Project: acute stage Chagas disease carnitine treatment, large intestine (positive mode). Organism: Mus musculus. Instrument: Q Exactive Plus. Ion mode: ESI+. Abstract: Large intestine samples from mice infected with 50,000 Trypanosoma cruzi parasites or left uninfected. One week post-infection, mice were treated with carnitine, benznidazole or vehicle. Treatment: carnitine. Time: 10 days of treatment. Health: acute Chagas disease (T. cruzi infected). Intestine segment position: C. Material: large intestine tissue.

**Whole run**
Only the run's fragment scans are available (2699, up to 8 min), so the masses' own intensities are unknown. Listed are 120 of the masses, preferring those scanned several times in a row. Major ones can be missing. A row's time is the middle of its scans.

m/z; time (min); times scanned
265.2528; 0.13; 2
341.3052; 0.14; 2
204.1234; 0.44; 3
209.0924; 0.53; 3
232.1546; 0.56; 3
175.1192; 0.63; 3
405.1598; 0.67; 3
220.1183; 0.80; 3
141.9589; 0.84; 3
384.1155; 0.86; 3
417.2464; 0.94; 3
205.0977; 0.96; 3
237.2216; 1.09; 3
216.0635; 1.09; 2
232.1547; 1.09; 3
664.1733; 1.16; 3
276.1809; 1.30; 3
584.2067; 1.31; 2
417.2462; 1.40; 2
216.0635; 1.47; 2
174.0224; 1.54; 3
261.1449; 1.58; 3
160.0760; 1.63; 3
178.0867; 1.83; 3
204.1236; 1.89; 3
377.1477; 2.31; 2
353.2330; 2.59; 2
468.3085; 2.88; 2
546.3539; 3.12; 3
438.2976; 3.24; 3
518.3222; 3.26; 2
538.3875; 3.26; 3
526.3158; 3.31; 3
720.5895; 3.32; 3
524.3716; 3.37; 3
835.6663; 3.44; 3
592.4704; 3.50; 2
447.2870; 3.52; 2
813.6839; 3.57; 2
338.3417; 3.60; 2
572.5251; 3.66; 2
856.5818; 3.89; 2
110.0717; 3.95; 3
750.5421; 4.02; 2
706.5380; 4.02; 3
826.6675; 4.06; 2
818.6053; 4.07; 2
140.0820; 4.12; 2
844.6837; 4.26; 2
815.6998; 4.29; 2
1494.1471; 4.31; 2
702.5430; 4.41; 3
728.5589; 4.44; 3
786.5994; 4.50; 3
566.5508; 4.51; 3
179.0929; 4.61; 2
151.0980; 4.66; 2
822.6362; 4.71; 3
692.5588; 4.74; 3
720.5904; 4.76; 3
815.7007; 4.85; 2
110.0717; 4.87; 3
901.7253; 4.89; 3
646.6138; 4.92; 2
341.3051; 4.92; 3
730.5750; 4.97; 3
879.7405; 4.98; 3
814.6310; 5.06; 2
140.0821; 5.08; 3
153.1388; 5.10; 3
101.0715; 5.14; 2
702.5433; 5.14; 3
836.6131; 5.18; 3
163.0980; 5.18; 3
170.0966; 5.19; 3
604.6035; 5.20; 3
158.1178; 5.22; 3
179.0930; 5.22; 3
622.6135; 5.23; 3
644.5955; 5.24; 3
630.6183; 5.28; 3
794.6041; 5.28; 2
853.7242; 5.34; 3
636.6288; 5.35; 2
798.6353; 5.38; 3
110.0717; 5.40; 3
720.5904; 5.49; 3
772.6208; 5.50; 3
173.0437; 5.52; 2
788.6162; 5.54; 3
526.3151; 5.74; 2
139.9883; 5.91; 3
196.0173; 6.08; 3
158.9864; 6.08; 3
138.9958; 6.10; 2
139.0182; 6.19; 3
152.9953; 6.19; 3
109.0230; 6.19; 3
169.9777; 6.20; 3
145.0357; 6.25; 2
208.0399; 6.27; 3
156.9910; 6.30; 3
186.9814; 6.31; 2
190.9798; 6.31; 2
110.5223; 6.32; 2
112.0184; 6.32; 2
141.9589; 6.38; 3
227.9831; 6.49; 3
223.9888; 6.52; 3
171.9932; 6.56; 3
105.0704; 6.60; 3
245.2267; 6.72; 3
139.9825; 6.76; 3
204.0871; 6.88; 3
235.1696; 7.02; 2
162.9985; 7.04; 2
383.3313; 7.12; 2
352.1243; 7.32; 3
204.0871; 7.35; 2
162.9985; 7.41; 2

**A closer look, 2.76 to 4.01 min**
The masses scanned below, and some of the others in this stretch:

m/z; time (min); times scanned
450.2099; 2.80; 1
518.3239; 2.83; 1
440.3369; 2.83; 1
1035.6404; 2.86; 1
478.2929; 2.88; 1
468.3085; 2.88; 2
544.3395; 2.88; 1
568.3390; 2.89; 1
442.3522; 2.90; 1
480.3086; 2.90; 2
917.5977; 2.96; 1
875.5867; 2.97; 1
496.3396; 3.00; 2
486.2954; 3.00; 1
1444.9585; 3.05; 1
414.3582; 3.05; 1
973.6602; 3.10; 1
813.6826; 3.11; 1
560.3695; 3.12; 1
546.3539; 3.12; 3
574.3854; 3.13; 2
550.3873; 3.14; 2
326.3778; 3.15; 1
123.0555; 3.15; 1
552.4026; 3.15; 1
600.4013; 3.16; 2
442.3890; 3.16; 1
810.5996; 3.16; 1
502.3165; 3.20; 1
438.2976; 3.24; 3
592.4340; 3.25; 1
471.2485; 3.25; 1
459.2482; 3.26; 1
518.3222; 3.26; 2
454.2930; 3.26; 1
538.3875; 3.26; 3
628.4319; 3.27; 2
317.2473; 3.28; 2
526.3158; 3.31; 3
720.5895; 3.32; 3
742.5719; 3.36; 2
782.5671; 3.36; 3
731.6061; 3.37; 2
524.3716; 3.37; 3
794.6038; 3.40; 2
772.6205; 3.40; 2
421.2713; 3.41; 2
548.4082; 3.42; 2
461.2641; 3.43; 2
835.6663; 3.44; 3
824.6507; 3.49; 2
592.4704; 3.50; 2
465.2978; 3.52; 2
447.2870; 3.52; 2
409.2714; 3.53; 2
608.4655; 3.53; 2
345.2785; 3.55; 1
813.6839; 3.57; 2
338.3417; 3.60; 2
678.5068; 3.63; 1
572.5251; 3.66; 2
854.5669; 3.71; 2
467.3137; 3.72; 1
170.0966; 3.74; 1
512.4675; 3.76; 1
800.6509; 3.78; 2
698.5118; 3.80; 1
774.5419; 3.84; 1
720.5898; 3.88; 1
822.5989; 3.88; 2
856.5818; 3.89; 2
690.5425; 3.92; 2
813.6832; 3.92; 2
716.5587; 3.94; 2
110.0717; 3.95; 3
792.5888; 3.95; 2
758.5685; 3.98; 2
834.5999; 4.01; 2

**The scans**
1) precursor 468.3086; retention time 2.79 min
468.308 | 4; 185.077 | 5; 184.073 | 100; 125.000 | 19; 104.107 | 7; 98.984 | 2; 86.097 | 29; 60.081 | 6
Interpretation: [M+H]+ of LPC 14:0, C22H46NO7P (rule-based lipid annotation).

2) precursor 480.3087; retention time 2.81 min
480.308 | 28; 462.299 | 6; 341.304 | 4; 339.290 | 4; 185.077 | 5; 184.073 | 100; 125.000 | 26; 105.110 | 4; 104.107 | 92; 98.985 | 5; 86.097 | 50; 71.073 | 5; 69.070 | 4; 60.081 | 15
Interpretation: Fragments are those of a lysophosphatidylcholine. Mass fits LPC 15:1, C23H46NO7P, as [M+H]+.

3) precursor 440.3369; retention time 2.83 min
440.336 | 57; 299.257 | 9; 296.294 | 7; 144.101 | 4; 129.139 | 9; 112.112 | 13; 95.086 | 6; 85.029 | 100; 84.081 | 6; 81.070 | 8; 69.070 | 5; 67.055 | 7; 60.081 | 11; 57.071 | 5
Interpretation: CAR 18:2;O, C25H45NO5, [M+H]+; acylcarnitine by its class-specific fragments.

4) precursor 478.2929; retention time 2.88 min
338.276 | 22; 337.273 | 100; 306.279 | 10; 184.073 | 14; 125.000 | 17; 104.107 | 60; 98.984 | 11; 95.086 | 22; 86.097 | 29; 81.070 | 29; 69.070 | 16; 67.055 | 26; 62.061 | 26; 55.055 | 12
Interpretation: Comes out with scan 3, and together they fit one molecule, C25H45NO5, as [M+H]+ there and [M+K]+ here. From this scan alone: Ion formula C23H45NO7P+; adduct and structure open. (p = 1.00) Likely class: Glycerophospholipids.

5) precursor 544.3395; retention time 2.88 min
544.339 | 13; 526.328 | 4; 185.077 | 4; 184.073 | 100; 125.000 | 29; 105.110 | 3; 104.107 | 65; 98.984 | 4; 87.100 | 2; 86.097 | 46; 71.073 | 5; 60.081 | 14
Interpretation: Ion formula C26H52NNaO7P+; adduct and structure open. (p = 0.91) Likely class: Glycerophospholipids. This ion alone may not settle the call.

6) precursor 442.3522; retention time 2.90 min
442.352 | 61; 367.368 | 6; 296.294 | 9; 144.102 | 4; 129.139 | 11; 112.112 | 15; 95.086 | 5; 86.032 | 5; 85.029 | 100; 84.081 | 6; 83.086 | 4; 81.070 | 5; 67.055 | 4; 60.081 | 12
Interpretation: Fragments are those of a acylcarnitine. Mass fits CAR 18:1;O, C25H47NO5, as [M+H]+.

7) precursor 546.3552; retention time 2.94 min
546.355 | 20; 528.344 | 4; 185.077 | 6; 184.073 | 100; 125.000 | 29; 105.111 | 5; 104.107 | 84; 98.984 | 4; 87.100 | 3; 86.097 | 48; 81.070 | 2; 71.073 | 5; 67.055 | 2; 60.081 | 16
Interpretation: LPC 20:3, C28H52NO7P, [M+H]+; lysophosphatidylcholine by its class-specific fragments.

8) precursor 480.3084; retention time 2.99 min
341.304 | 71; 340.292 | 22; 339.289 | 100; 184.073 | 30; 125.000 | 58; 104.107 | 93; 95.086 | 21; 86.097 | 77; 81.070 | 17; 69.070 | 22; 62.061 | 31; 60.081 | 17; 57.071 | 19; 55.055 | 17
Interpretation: Appears at about the same time as scan 6, and together they fit one molecule, C25H47NO5, as [M+H]+ there and [M+K]+ here. From this scan alone: Ion formula C23H47NO7P+; adduct and structure open. (p = 1.00) Likely class: Glycerophospholipids.

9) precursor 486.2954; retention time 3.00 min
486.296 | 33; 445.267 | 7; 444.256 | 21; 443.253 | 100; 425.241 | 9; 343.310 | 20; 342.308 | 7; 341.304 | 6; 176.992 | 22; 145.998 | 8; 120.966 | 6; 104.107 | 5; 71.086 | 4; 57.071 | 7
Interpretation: Ion formula C23H46NNaO6P+; adduct and structure open. (p = 0.95)

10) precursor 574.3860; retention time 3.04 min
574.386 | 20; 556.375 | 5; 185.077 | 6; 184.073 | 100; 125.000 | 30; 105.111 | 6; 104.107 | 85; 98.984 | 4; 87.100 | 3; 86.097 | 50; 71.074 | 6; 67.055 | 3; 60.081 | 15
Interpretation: Lipid: LPC 22:3 (C30H56NO7P, [M+H]+).

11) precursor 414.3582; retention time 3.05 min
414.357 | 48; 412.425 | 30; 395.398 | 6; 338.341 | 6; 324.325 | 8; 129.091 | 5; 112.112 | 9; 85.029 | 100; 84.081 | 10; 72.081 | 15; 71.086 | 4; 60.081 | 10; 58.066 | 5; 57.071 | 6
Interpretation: CAR 17:0, C24H47NO4, [M+H]+; acylcarnitine by its class-specific fragments.

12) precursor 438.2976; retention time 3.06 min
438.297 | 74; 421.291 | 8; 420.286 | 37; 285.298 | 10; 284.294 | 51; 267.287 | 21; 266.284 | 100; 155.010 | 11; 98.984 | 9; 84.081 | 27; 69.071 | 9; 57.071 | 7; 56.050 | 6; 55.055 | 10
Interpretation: Level 3: C21H44NO6P | [M+H]+ | LPE O-16:1 or isomer. Belongs to ether lysophosphatidylethanolamine.

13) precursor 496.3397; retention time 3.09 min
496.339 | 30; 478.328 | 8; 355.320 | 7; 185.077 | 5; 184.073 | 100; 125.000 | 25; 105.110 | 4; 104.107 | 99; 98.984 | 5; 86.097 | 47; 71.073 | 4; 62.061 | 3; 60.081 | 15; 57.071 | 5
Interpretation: Ion formula C24H51NO7P+; adduct and structure open. (p = 1.00) Likely class: Glycerophospholipids.

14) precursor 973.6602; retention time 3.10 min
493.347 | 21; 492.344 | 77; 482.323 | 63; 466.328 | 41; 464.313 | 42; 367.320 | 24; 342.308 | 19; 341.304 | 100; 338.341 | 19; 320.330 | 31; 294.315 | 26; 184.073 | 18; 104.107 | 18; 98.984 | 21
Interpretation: Best ion formula, uncertain: C48H99N2O13P2+. This ion alone may not settle the call. (p = 0.61)

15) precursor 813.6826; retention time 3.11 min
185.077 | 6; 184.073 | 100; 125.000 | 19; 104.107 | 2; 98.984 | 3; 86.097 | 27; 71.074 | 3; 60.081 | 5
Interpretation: Lipid: SM 42:2;O2 (C47H93N2O6P, [M+H]+).

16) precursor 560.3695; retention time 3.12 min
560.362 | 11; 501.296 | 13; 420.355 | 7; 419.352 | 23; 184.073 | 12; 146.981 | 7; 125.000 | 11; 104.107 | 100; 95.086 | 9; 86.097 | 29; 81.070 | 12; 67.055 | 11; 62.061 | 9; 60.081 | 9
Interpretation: Ion formula C27H56NNaO7P+; adduct and structure open. This ion alone may not settle the call. (p = 0.92)

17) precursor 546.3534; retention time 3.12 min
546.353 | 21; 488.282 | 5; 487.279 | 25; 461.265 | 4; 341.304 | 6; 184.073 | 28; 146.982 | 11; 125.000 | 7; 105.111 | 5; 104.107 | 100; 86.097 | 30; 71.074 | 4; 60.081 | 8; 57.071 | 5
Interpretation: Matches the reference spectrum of LPC 18:0: C26H54NO7P, ion [M+Na]+. Belongs to lysophosphatidylcholine.

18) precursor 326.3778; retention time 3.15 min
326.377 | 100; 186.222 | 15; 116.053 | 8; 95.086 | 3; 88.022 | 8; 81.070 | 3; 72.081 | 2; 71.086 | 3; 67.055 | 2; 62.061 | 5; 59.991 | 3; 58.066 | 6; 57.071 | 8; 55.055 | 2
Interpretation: Ion formula C22H48N+; adduct and structure open. (p = 0.90) Likely class: Organonitrogen compounds.

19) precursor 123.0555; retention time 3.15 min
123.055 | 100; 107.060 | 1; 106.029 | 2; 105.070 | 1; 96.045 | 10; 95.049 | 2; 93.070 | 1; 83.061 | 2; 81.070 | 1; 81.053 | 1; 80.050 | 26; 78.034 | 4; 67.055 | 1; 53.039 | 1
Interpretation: Putatively Nicotinamide (C6H6N2O, [M+H]+): NC(=O)c1cccnc1 Alternative with the same formula: Isonicotinamide (NC(=O)c1ccncc1).

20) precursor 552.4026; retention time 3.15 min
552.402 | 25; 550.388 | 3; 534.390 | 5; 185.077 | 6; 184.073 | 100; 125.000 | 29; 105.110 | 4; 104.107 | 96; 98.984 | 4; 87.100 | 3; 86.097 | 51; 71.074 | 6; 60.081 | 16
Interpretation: lysophosphatidylcholine; LPC 20:0; C28H58NO7P; [M+H]+.

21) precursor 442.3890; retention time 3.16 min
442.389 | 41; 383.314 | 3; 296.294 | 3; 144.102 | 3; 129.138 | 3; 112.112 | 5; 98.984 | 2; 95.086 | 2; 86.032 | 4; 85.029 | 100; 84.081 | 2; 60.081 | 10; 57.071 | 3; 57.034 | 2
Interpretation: [M+H]+ of CAR 19:0, C26H51NO4 (rule-based lipid annotation).

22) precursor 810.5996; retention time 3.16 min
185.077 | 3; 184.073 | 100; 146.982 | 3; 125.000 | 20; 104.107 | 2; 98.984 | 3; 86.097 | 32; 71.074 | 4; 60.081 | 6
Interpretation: Likely formula C46H84NO8P ([M+H]+, ion C46H85NO8P+). (p = 0.94) Likely class: Glycerophospholipids.

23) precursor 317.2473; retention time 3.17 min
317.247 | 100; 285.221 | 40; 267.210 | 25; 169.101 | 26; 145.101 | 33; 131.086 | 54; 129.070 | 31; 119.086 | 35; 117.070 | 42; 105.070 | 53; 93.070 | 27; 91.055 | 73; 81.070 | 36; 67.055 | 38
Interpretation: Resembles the [M+H-H2O]+ spectrum of FA 20:4;O (m/z 303.2319); the precursor differs by +CH2. Ion formula C21H33O2+. Most simply one more CH2 (methylated form or homolog), position undetermined.

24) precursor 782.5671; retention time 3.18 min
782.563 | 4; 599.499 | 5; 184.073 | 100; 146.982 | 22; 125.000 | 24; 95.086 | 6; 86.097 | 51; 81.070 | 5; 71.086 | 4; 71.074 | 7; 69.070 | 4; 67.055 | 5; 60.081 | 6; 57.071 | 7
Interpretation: Ion formula C42H82NNaO8P+; adduct and structure open. (p = 0.95)

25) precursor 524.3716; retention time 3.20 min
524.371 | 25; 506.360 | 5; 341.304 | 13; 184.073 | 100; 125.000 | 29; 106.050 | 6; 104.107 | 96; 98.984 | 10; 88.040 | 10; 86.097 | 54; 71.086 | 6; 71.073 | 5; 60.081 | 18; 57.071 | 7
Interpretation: [M+H]+ of LPC 18:0, C26H54NO7P (rule-based lipid annotation).

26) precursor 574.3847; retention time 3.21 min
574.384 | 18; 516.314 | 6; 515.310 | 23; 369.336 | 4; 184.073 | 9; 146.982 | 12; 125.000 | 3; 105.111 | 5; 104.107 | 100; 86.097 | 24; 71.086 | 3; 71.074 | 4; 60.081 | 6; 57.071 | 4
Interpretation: Elutes with scan 20, and together they fit one molecule, C28H58NO7P, as [M+H]+ there and [M+Na]+ here. The ion is then C28H58NNaO7P+.

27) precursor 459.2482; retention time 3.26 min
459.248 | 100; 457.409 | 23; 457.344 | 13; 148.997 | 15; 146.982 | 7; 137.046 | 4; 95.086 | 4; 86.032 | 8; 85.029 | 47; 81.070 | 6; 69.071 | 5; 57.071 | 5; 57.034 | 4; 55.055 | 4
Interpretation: Ion formula C21H41NaO7P+; adduct and structure open. This ion alone may not settle the call. (p = 0.98)

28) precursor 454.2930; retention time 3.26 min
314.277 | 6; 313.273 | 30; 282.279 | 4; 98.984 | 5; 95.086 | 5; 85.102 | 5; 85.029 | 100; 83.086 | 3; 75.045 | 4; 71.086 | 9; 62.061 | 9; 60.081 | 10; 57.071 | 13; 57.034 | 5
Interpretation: Ion formula C21H45NO7P+; adduct and structure open. (p = 1.00) Likely class: Glycerophospholipids.

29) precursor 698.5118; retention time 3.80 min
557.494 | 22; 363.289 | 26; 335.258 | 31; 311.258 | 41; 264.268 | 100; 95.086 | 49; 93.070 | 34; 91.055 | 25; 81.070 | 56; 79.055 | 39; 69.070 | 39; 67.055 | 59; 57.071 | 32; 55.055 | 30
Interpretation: Neutral losses: C2H8NO4P to 557.494. Best ion formula, uncertain: C39H73NO7P+. This ion alone may not settle the call. (p = 0.69)

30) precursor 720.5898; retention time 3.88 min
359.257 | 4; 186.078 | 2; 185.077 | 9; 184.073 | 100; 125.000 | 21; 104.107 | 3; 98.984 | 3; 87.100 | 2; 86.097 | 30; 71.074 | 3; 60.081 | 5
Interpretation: Level 3: PC O-32:0 | C40H82NO7P | [M+H]+.

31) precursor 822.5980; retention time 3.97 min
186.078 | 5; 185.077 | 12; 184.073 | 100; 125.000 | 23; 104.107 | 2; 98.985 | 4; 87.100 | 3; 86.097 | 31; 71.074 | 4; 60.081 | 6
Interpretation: Best ion formula, uncertain: C47H85NO8P+. (p = 0.88) Likely class: Glycerophospholipids. A better scan would help confirm this.

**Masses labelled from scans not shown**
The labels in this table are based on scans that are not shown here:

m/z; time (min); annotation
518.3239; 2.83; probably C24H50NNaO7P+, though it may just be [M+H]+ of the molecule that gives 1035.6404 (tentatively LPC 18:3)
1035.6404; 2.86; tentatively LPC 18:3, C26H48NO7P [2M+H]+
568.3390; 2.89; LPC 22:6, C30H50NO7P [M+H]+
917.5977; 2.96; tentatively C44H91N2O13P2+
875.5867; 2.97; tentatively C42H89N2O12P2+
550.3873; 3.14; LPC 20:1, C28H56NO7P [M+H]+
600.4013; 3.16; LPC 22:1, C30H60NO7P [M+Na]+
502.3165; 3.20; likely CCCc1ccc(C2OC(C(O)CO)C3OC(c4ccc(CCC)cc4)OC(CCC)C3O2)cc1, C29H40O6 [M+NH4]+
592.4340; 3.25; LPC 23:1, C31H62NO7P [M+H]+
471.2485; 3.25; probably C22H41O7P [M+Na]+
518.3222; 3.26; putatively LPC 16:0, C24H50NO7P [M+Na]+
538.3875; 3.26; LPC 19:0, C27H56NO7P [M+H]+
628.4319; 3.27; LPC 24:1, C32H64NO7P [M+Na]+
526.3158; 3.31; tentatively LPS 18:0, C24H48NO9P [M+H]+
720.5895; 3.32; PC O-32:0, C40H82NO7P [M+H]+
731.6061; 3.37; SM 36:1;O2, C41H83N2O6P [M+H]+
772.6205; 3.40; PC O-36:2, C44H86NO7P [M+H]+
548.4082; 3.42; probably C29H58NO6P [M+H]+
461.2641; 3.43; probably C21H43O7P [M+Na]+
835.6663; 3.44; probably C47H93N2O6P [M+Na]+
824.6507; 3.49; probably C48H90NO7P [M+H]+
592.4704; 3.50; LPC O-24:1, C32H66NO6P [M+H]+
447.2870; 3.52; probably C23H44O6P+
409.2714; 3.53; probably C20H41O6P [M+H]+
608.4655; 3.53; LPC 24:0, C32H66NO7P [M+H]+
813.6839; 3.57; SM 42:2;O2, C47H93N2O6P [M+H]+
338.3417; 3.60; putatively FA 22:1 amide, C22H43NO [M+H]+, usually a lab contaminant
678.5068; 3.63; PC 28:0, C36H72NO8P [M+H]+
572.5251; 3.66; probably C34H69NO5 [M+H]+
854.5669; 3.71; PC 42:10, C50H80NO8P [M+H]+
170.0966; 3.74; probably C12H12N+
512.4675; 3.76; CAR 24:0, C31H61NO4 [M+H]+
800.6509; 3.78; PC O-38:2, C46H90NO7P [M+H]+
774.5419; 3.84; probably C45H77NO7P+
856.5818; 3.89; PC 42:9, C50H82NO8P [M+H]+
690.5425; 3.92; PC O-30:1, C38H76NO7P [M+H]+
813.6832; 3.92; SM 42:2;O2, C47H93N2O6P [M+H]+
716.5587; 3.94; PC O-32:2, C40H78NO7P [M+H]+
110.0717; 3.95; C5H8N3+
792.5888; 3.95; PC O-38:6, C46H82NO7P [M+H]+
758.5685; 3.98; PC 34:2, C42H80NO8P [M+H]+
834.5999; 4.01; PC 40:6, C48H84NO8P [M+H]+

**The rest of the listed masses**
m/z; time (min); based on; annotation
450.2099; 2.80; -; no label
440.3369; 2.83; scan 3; CAR 18:2;O, C25H45NO5 [M+H]+
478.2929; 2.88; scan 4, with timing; C23H45NO7P+, though it may just be [M+K]+ of the molecule that gives 440.3369 (CAR 18:2;O)
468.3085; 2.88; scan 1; LPC 14:0, C22H46NO7P [M+H]+
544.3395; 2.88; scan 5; probably C26H52NNaO7P+
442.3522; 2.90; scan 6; CAR 18:1;O, C25H47NO5 [M+H]+
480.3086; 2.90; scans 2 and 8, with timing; LPC 15:1, C23H46NO7P [M+H]+, though it may just be [M+K]+ of the molecule that gives 442.3522 (CAR 18:1;O)
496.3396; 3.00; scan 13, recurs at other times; C24H51NO7P+ (perhaps background, or a peak's tail)
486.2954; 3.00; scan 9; C23H46NNaO6P+
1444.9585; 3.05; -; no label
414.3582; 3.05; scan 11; CAR 17:0, C24H47NO4 [M+H]+
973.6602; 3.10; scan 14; tentatively C48H99N2O13P2+
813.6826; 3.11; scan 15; SM 42:2;O2, C47H93N2O6P [M+H]+
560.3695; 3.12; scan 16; probably C27H56NNaO7P+
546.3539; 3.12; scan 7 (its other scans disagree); LPC 20:3, C28H52NO7P [M+H]+
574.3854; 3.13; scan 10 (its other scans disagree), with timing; LPC 22:3, C30H56NO7P [M+H]+, though it may just be [M+Na]+ of the molecule that gives 552.4026 (LPC 20:0)
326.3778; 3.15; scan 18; C22H48N+
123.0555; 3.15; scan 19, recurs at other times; putatively Nicotinamide or an isomer, C6H6N2O [M+H]+ (perhaps background, or a peak's tail)
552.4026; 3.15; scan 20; LPC 20:0, C28H58NO7P [M+H]+
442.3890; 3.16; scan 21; CAR 19:0, C26H51NO4 [M+H]+
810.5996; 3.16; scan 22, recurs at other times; probably C46H84NO8P [M+H]+ (perhaps background, or a peak's tail)
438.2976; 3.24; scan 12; tentatively LPE O-16:1 or an isomer, C21H44NO6P [M+H]+
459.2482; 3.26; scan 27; probably C21H41NaO7P+
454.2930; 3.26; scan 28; C21H45NO7P+
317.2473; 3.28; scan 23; C21H33O2+
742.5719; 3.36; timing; probably [M+Na]+ of the molecule that gives 720.5895 (PC O-32:0)
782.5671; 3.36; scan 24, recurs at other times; C42H82NNaO8P+ (perhaps background, or a peak's tail)
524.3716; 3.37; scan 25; LPC 18:0, C26H54NO7P [M+H]+
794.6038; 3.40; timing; probably [M+Na]+ of the molecule that gives 772.6205 (PC O-36:2)
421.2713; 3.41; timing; probably [M+H-H2O]+ of the molecule that gives 461.2641 (C21H43O7P)
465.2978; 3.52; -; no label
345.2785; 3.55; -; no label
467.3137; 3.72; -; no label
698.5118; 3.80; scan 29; tentatively C39H73NO7P+
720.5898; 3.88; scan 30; PC O-32:0, C40H82NO7P [M+H]+
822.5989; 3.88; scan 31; tentatively C47H85NO8P+

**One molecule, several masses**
- At 3.32 min, 2 masses probably come from one molecule, PC O-32:0 (C40H82NO7P): 720.5895 [M+H]+ and 742.5719 [M+Na]+.
- At 3.40 min, 2 masses probably come from one molecule, PC O-36:2 (C44H86NO7P): 772.6205 [M+H]+ and 794.6038 [M+Na]+.
- At 3.43 min, 2 masses probably come from one molecule, C21H43O7P: 461.2641 [M+Na]+ and 421.2713 [M+H-H2O]+.